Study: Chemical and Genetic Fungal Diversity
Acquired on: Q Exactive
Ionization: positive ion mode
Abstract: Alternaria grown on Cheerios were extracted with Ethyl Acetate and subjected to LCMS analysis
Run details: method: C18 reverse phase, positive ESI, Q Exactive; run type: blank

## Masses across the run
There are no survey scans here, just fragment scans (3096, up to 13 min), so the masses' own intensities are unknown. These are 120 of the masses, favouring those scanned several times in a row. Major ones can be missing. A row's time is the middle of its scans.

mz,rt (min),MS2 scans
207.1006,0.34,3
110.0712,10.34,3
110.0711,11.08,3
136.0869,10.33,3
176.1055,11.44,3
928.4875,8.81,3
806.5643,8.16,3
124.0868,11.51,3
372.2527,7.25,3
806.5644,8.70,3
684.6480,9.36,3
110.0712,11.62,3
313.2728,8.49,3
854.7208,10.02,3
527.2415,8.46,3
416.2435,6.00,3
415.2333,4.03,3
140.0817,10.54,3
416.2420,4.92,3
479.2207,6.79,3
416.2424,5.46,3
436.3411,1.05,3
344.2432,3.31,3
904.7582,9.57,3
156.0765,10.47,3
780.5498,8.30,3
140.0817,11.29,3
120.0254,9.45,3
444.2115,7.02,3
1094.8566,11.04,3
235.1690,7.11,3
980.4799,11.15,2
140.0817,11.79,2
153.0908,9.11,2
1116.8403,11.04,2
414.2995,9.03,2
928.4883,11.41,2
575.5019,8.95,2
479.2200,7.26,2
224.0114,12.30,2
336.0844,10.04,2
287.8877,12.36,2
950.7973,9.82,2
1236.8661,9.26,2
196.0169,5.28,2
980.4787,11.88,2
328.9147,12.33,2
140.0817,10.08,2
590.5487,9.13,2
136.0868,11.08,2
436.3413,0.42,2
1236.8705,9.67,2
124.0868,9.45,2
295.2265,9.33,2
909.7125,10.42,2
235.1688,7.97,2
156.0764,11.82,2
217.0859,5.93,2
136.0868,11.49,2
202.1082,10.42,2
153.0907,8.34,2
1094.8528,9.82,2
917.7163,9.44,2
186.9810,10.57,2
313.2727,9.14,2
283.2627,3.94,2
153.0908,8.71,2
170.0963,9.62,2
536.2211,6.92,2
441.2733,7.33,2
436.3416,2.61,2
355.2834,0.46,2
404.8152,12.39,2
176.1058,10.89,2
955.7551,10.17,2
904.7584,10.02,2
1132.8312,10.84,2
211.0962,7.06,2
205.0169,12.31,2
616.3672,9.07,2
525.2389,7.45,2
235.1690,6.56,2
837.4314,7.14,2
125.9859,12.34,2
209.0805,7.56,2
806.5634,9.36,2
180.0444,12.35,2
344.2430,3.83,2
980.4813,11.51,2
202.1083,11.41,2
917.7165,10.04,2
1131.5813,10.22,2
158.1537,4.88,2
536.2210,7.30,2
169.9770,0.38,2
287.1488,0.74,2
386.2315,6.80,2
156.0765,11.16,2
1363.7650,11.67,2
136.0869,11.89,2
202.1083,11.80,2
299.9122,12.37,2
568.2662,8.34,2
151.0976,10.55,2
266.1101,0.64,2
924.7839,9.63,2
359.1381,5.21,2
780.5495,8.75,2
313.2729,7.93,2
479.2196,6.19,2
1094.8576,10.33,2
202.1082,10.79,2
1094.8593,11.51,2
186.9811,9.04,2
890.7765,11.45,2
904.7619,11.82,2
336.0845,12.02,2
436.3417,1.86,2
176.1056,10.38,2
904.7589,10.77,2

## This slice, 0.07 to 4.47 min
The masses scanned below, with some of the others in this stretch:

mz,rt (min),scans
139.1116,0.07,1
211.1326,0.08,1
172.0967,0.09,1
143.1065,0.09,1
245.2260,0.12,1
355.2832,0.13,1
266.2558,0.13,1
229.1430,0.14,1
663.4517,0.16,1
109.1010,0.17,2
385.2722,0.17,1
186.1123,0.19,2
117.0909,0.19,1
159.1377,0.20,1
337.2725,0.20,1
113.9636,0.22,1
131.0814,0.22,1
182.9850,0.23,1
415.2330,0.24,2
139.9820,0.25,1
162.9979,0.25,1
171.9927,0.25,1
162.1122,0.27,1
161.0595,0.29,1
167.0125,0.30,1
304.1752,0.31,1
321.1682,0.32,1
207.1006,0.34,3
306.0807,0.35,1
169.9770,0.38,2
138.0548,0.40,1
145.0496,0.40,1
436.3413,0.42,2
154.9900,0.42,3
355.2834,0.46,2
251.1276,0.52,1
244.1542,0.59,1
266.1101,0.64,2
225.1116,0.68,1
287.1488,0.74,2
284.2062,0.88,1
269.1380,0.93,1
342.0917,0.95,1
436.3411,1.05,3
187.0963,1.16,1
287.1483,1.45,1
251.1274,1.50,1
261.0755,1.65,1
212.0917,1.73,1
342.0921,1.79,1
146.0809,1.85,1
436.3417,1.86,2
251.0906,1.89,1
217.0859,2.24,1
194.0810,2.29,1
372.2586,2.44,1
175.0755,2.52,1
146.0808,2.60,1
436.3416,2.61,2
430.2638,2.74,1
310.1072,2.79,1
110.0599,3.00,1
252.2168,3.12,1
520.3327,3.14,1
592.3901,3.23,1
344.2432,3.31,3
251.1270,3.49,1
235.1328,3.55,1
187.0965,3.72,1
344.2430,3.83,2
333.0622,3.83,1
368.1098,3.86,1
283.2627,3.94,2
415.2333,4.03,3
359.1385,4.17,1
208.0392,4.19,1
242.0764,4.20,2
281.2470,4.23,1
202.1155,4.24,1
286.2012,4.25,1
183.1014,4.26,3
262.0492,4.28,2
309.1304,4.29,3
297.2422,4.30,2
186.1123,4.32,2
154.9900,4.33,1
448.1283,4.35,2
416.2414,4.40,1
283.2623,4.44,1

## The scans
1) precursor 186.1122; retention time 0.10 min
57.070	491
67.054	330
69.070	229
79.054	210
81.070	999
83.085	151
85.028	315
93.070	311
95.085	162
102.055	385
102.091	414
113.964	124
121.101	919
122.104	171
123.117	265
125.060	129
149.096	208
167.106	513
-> C9H16NO3+; most likely C9H15NO3 as [M+H]+. No structure assigned. This scan alone may not settle the call. Confidence 0.77.
Chance of each structure for C9H15NO3 [M+H]+: 6% CC(=O)CC(=O)NC(=O)CC(C)C (in silico); 5% 2-methyl-N-(3-oxobutanoyl)butanamide, CCC(C)C(=O)NC(=O)CC(C)=O; 4% N-(3-oxobutanoyl)pentanamide, CCCCC(=O)NC(=O)CC(C)=O; 85% other
Annotated peaks: 125.060: C7H9O2+; 102.091: C5H12NO+; 102.055: C4H8NO2+; 95.085: C7H11+; 93.070: C7H9+; 85.028: C4H5O2+; 83.085: C6H11+; 81.070: C6H9+; 79.054: C6H7+; 69.070: C5H9+; 67.054: C5H7+; 57.070: C4H9+

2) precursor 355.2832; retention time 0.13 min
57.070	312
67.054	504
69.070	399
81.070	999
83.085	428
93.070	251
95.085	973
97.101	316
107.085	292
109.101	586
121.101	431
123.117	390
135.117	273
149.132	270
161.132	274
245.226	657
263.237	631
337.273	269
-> C21H39O4+; most likely C21H38O4 as [M+H]+. No structure assigned. Confidence 0.97.
Annotated peaks: 337.273: C21H37O3+; 263.237: C18H31O+; 245.226: C18H29+; 161.132: C12H17+; 149.132: C11H17+; 135.117: C10H15+; 123.117: C9H15+; 121.101: C9H13+; 109.101: C8H13+; 107.085: C8H11+; 97.101: C7H13+; 95.085: C7H11+; 93.070: C7H9+; 83.085: C6H11+; 81.070: C6H9+; 69.070: C5H9+; 67.054: C5H7+; 57.070: C4H9+

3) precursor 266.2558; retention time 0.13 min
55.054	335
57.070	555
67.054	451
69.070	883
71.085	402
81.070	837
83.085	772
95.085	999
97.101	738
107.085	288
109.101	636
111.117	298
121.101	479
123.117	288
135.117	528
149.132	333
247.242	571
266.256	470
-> Low-mass fragments fit 71.085 C5H11+, 57.070 C4H9+, 55.054 C4H7+.

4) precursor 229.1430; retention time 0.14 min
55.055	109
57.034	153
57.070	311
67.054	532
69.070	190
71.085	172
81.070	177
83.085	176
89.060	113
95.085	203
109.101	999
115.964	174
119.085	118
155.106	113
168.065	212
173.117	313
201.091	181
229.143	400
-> C12H21O4+; most likely C12H20O4 as [M+H]+. No structure assigned. Confidence 0.81.
Annotated peaks: 229.143: C12H21O4+ (precursor); 173.117: C9H17O3+; 155.106: C9H15O2+; 119.085: C9H11+; 109.101: C8H13+; 95.085: C7H11+; 89.060: C4H9O2+; 83.085: C6H11+; 81.070: C6H9+; 71.085: C5H11+; 69.070: C5H9+; 67.054: C5H7+; 57.070: C4H9+; 57.034: C3H5O+; 55.055: C4H7+

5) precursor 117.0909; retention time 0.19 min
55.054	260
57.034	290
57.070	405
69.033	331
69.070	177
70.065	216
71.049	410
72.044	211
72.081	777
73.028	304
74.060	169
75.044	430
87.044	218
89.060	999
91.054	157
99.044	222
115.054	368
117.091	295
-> Neutral losses: C2H4 to 89.060, C3H6 to 75.044, C2H6O to 71.049, C2H4O2 to 57.070. Low-mass fragments fit 89.060 C4H9O2+, 87.044 C4H7O2+, 75.044 C3H7O2+, 74.060 C3H8NO+, 73.028 C3H5O2+, 72.081 C4H10N+, 72.044 C3H6NO+, 71.049 C4H7O+, 70.065 C4H8N+, 69.070 C5H9+, 57.070 C4H9+, 57.034 C3H5O+, 55.054 C4H7+. Often a marker: 89.060 (polyethylene glycol unit), 70.065 (proline immonium); isomers are possible.

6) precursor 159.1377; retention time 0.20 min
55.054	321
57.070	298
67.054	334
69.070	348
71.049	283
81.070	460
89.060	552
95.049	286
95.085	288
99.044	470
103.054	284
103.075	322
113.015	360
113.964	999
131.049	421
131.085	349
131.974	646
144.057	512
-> C9H19O2+; most likely C9H18O2 as [M+H]+. No structure assigned.

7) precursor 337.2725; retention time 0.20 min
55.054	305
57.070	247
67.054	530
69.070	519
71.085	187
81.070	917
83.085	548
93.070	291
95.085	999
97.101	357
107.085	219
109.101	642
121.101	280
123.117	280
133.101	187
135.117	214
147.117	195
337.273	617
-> A weak lead: MG 18:2, C21H38O4, [M+H-H2O]+. Confidence 0.56.
Annotated peaks: 337.273: C21H37O3+ (precursor); 147.117: C11H15+; 135.117: C10H15+; 133.101: C10H13+; 123.117: C9H15+; 121.101: C9H13+; 109.101: C8H13+; 107.085: C8H11+; 97.101: C7H13+; 95.085: C7H11+; 93.070: C7H9+; 83.085: C6H11+; 81.070: C6H9+; 71.085: C5H11+; 69.070: C5H9+; 67.054: C5H7+; 57.070: C4H9+; 55.054: C4H7+

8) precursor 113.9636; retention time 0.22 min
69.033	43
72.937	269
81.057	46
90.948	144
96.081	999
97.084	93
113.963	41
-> Reads as iron adduct ion (FeC2H4NO+). This scan alone may not settle the call. Confidence 0.95.

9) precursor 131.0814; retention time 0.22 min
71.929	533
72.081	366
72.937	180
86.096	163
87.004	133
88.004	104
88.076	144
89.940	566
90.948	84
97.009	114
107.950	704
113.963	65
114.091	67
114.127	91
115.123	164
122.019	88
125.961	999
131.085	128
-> Best ion formula, uncertain: C5H11N2O2+. This scan alone may not settle the call. Much of the strong signal is not assigned to this ion.

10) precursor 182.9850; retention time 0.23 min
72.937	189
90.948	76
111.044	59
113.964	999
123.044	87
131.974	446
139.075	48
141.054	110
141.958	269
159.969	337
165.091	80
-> Reads as inorganic or metal-containing ion. Confidence 0.80.

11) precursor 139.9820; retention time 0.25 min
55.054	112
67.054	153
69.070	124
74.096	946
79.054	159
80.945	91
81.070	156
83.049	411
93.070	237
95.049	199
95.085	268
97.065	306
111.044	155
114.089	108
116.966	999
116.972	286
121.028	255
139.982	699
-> Reads as inorganic or metal-containing ion. This scan alone may not settle the call. Confidence 0.78.

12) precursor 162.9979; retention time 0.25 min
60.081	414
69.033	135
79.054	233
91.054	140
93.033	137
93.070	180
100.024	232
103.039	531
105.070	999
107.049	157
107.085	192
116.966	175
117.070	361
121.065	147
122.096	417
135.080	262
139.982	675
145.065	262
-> Reads as inorganic or metal-containing ion. This scan alone may not settle the call. Confidence 0.78.

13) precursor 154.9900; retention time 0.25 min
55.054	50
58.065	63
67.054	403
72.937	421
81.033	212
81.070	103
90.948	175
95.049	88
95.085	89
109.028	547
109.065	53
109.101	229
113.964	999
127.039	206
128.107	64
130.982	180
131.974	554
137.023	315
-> Reads as iron adduct ion (FeC4H7N2O+). Confidence 0.93.

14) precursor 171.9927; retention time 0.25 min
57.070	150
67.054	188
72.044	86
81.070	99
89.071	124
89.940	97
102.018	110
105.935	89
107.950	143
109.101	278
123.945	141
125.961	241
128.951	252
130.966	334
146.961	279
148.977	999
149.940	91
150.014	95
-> Reads as inorganic or metal-containing ion. This scan alone may not settle the call. Confidence 0.78.

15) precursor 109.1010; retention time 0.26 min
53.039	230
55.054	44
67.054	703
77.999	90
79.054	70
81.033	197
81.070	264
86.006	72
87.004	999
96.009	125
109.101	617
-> Composition C8H13+; not identified further. Possibly formed in the source.

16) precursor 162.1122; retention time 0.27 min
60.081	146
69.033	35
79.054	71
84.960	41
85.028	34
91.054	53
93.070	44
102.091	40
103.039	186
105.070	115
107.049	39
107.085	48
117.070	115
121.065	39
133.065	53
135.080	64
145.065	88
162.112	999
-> Composition C7H16NO3+; not identified further.

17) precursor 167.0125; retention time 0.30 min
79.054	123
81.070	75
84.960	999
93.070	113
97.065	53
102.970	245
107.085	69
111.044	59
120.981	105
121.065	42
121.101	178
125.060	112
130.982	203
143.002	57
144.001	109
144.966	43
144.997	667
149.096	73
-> Reads as inorganic or metal-containing ion. Confidence 0.80.

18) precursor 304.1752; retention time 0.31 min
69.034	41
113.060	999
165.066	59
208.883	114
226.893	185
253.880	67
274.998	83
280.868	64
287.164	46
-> Likely C=C(C)C(=O)OCCOCCOCCOC(=O)C(=C)C (C14H22O6, [M+NH4]+). Confidence 0.71.
Chance of each structure for C14H22O6 [M+NH4]+: 71% C=C(C)C(=O)OCCOCCOCCOC(=O)C(=C)C; 29% other
Annotated peaks: 113.060: C6H9O2+; 69.034: C4H5O+

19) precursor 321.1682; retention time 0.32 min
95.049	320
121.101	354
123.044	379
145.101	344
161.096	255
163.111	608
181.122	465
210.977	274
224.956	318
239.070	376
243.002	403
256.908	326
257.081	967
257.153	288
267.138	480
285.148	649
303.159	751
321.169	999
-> C18H25O5+; most likely C18H24O5 as [M+H]+. No structure assigned. Confidence 0.83.
Annotated peaks: 321.169: C18H25O5+ (precursor); 303.159: C18H23O4+; 285.148: C18H21O3+; 267.138: C18H19O2+; 257.153: C17H21O2+; 181.122: C11H17O2+; 163.111: C11H15O+; 161.096: C11H13O+; 145.101: C11H13+; 123.044: C7H7O2+; 121.101: C9H13+; 95.049: C6H7O+

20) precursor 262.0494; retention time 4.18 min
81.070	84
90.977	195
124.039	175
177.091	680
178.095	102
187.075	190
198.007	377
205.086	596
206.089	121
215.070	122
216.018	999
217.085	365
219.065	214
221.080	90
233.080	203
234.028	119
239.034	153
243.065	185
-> Reads as calcium adduct ion (CaC7H15N4O2Cl+). Confidence 0.64.

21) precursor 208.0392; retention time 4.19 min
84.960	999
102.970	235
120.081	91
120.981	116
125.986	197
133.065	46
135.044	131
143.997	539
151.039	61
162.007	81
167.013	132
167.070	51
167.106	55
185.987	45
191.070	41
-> Reads as calcium adduct ion (CaC7H10N3O2+). Confidence 0.63.

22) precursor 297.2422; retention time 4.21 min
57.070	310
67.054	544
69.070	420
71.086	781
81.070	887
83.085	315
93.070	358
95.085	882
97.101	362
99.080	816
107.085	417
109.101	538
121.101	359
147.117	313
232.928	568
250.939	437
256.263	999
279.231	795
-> Composition C18H33O3+; not identified further. Confidence 1.00.
Annotated peaks: 279.231: C18H31O2+; 147.117: C11H15+; 121.101: C9H13+; 109.101: C8H13+; 107.085: C8H11+; 99.080: C6H11O+; 97.101: C7H13+; 95.085: C7H11+; 93.070: C7H9+; 83.085: C6H11+; 81.070: C6H9+; 71.086: C5H11+; 69.070: C5H9+; 67.054: C5H7+; 57.070: C4H9+

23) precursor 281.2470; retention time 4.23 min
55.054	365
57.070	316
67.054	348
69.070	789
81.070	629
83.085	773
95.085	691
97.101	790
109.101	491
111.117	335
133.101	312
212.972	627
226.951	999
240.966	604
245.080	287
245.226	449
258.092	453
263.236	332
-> Composition C18H33O2+; not identified further. Confidence 1.00.
Annotated peaks: 263.236: C18H31O+; 245.226: C18H29+; 133.101: C10H13+; 111.117: C8H15+; 109.101: C8H13+; 97.101: C7H13+; 95.085: C7H11+; 83.085: C6H11+; 81.070: C6H9+; 69.070: C5H9+; 67.054: C5H7+; 57.070: C4H9+; 55.054: C4H7+

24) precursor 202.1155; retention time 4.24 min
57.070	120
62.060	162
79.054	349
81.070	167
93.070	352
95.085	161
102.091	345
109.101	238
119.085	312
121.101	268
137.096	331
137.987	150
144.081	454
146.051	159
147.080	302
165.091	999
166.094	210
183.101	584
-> C10H17O4+; most likely C10H16O4 as [M+H]+. No structure assigned. The selected precursor is its M+1 isotope peak. Confidence 0.86.

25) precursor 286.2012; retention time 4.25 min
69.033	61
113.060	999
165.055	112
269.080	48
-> Best ion formula, uncertain: C15H28NO4+. Confidence 0.82.
Annotated peaks: 113.060: C6H9O2+; 69.033: C4H5O+

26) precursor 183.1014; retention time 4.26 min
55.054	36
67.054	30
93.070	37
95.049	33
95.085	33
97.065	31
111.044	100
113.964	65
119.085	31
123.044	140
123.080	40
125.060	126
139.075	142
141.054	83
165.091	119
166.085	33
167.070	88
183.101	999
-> C10H15O3+; most likely C10H14O3 as [M+H]+. No structure assigned. Confidence 0.88.
Annotated peaks: 183.101: C10H15O3+ (precursor); 167.070: C9H11O3+; 165.091: C10H13O2+; 141.054: C7H9O3+; 139.075: C8H11O2+; 125.060: C7H9O2+; 123.080: C8H11O+; 123.044: C7H7O2+; 119.085: C9H11+; 111.044: C6H7O2+; 97.065: C6H9O+; 95.085: C7H11+; 95.049: C6H7O+; 93.070: C7H9+; 67.054: C5H7+; 55.054: C4H7+

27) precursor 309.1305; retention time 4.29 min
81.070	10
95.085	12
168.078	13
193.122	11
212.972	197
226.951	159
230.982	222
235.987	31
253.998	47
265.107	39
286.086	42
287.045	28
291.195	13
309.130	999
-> Best ion formula, uncertain: C14H22NaO6+. This scan alone may not settle the call.

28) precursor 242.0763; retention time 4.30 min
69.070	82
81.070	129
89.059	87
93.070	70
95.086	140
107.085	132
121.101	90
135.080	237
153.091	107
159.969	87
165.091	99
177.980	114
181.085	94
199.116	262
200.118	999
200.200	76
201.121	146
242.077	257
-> Low-mass fragments fit 89.059 C4H9O2+.

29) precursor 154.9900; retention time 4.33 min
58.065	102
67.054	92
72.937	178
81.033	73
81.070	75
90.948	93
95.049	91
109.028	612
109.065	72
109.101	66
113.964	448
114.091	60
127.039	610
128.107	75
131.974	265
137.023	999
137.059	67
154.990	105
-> Reads as iron adduct ion (FeC4H7N2O+). This scan alone may not settle the call. Confidence 0.91.

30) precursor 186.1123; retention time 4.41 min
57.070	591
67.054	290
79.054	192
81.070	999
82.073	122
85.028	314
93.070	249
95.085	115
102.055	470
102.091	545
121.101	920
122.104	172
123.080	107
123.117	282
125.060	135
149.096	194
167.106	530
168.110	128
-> C9H16NO3+; most likely C9H15NO3 as [M+H]+. No structure assigned. This scan alone may not settle the call. Confidence 0.77.
Chance of each structure for C9H15NO3 [M+H]+: 6% CC(=O)CC(=O)NC(=O)CC(C)C (in silico); 5% 2-methyl-N-(3-oxobutanoyl)butanamide, CCC(C)C(=O)NC(=O)CC(C)=O; 4% N-(3-oxobutanoyl)pentanamide, CCCCC(=O)NC(=O)CC(C)=O; 85% other
Annotated peaks: 125.060: C7H9O2+; 123.080: C8H11O+; 102.091: C5H12NO+; 102.055: C4H8NO2+; 95.085: C7H11+; 93.070: C7H9+; 85.028: C4H5O2+; 81.070: C6H9+; 79.054: C6H7+; 67.054: C5H7+; 57.070: C4H9+

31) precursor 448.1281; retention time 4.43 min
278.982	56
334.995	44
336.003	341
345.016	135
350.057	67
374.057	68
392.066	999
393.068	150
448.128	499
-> Reads as metal adduct ion. Confidence 0.50.

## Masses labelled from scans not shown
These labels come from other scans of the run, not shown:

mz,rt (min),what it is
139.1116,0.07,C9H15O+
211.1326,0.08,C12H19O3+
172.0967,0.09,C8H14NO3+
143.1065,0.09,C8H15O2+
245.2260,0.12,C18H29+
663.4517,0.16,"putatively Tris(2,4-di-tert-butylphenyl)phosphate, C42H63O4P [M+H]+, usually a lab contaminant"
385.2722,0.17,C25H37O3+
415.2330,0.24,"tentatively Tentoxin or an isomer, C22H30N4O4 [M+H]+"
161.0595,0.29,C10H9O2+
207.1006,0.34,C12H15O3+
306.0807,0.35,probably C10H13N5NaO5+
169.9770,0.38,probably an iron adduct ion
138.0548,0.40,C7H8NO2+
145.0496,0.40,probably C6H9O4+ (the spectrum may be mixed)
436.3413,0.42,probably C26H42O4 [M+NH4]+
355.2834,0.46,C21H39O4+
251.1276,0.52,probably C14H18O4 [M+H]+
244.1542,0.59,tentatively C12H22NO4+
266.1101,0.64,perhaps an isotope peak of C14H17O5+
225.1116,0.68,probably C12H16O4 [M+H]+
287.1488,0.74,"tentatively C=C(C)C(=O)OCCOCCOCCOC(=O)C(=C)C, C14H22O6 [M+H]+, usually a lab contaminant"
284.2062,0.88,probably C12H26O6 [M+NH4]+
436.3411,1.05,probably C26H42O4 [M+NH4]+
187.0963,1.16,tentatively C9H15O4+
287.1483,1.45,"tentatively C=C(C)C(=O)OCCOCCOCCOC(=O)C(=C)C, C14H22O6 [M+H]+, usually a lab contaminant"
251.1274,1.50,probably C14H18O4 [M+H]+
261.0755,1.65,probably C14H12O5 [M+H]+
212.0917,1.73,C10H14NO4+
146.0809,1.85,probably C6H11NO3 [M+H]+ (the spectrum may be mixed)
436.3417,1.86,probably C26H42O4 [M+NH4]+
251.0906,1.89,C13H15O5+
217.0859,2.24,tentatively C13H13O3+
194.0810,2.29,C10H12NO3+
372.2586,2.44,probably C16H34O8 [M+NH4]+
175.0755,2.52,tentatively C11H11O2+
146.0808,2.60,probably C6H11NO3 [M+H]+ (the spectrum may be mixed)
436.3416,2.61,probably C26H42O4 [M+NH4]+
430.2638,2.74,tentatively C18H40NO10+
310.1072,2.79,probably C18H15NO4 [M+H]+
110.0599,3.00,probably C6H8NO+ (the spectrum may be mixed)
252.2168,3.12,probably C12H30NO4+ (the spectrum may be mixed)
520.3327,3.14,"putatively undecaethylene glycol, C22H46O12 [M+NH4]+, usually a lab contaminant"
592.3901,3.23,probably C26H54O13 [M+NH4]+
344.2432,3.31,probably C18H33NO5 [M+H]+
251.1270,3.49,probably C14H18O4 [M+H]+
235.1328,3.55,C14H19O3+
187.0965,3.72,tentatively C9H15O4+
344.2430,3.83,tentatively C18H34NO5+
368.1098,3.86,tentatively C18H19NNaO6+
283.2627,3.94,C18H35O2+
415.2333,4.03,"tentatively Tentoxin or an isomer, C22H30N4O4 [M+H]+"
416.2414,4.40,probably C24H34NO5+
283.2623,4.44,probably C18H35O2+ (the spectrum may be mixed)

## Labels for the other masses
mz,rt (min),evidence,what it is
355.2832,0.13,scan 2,probably C21H38O4 [M+H]+
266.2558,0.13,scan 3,unassigned
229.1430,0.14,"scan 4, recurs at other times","probably C12H20O4 [M+H]+ (perhaps background, or a peak's tail)"
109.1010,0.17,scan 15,probably C8H13+
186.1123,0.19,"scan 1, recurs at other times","probably C9H15NO3 [M+H]+ (perhaps background, or a peak's tail)"
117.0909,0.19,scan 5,unassigned
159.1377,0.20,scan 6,probably C9H18O2 [M+H]+
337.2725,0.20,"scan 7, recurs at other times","tentatively MG 18:2, C21H38O4 [M+H-H2O]+ (perhaps background, or a peak's tail)"
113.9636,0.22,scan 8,probably an iron adduct ion
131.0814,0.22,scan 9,tentatively C5H11N2O2+ (the spectrum may be mixed)
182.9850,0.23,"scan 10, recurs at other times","probably an inorganic or metal-containing ion (perhaps background, or a peak's tail)"
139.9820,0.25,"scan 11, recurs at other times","probably an inorganic or metal-containing ion (perhaps background, or a peak's tail)"
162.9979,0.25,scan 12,probably an inorganic or metal-containing ion
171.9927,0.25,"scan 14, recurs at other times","probably an inorganic or metal-containing ion (perhaps background, or a peak's tail)"
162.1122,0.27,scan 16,probably C7H16NO3+
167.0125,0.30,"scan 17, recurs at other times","probably an inorganic or metal-containing ion (perhaps background, or a peak's tail)"
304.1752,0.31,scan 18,"likely C=C(C)C(=O)OCCOCCOCCOC(=O)C(=C)C, C14H22O6 [M+NH4]+, usually a lab contaminant"
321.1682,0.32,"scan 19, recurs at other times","probably C18H24O5 [M+H]+ (perhaps background, or a peak's tail)"
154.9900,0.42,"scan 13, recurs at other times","probably an iron adduct ion (perhaps background, or a peak's tail)"
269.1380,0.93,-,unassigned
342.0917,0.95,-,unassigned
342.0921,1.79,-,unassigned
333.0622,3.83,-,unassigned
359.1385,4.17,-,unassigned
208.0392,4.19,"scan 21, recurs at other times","probably a calcium adduct ion (perhaps background, or a peak's tail)"
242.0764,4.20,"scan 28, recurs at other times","unassigned (perhaps background, or a peak's tail)"
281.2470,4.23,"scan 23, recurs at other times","C18H33O2+ (perhaps background, or a peak's tail)"
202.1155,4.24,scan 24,perhaps an isotope peak of C10H17O4+
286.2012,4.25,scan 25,tentatively C15H28NO4+
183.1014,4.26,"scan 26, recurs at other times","probably C10H14O3 [M+H]+ (perhaps background, or a peak's tail)"
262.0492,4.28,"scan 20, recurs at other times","probably a calcium adduct ion (perhaps background, or a peak's tail)"
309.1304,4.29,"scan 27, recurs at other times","tentatively C14H22NaO6+ (perhaps background, or a peak's tail)"
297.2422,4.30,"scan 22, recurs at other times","C18H33O3+ (perhaps background, or a peak's tail)"
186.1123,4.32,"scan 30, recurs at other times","probably C9H15NO3 [M+H]+ (perhaps background, or a peak's tail)"
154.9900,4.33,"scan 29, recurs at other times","probably an iron adduct ion (perhaps background, or a peak's tail)"
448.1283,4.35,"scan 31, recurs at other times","probably a metal adduct ion (perhaps background, or a peak's tail)"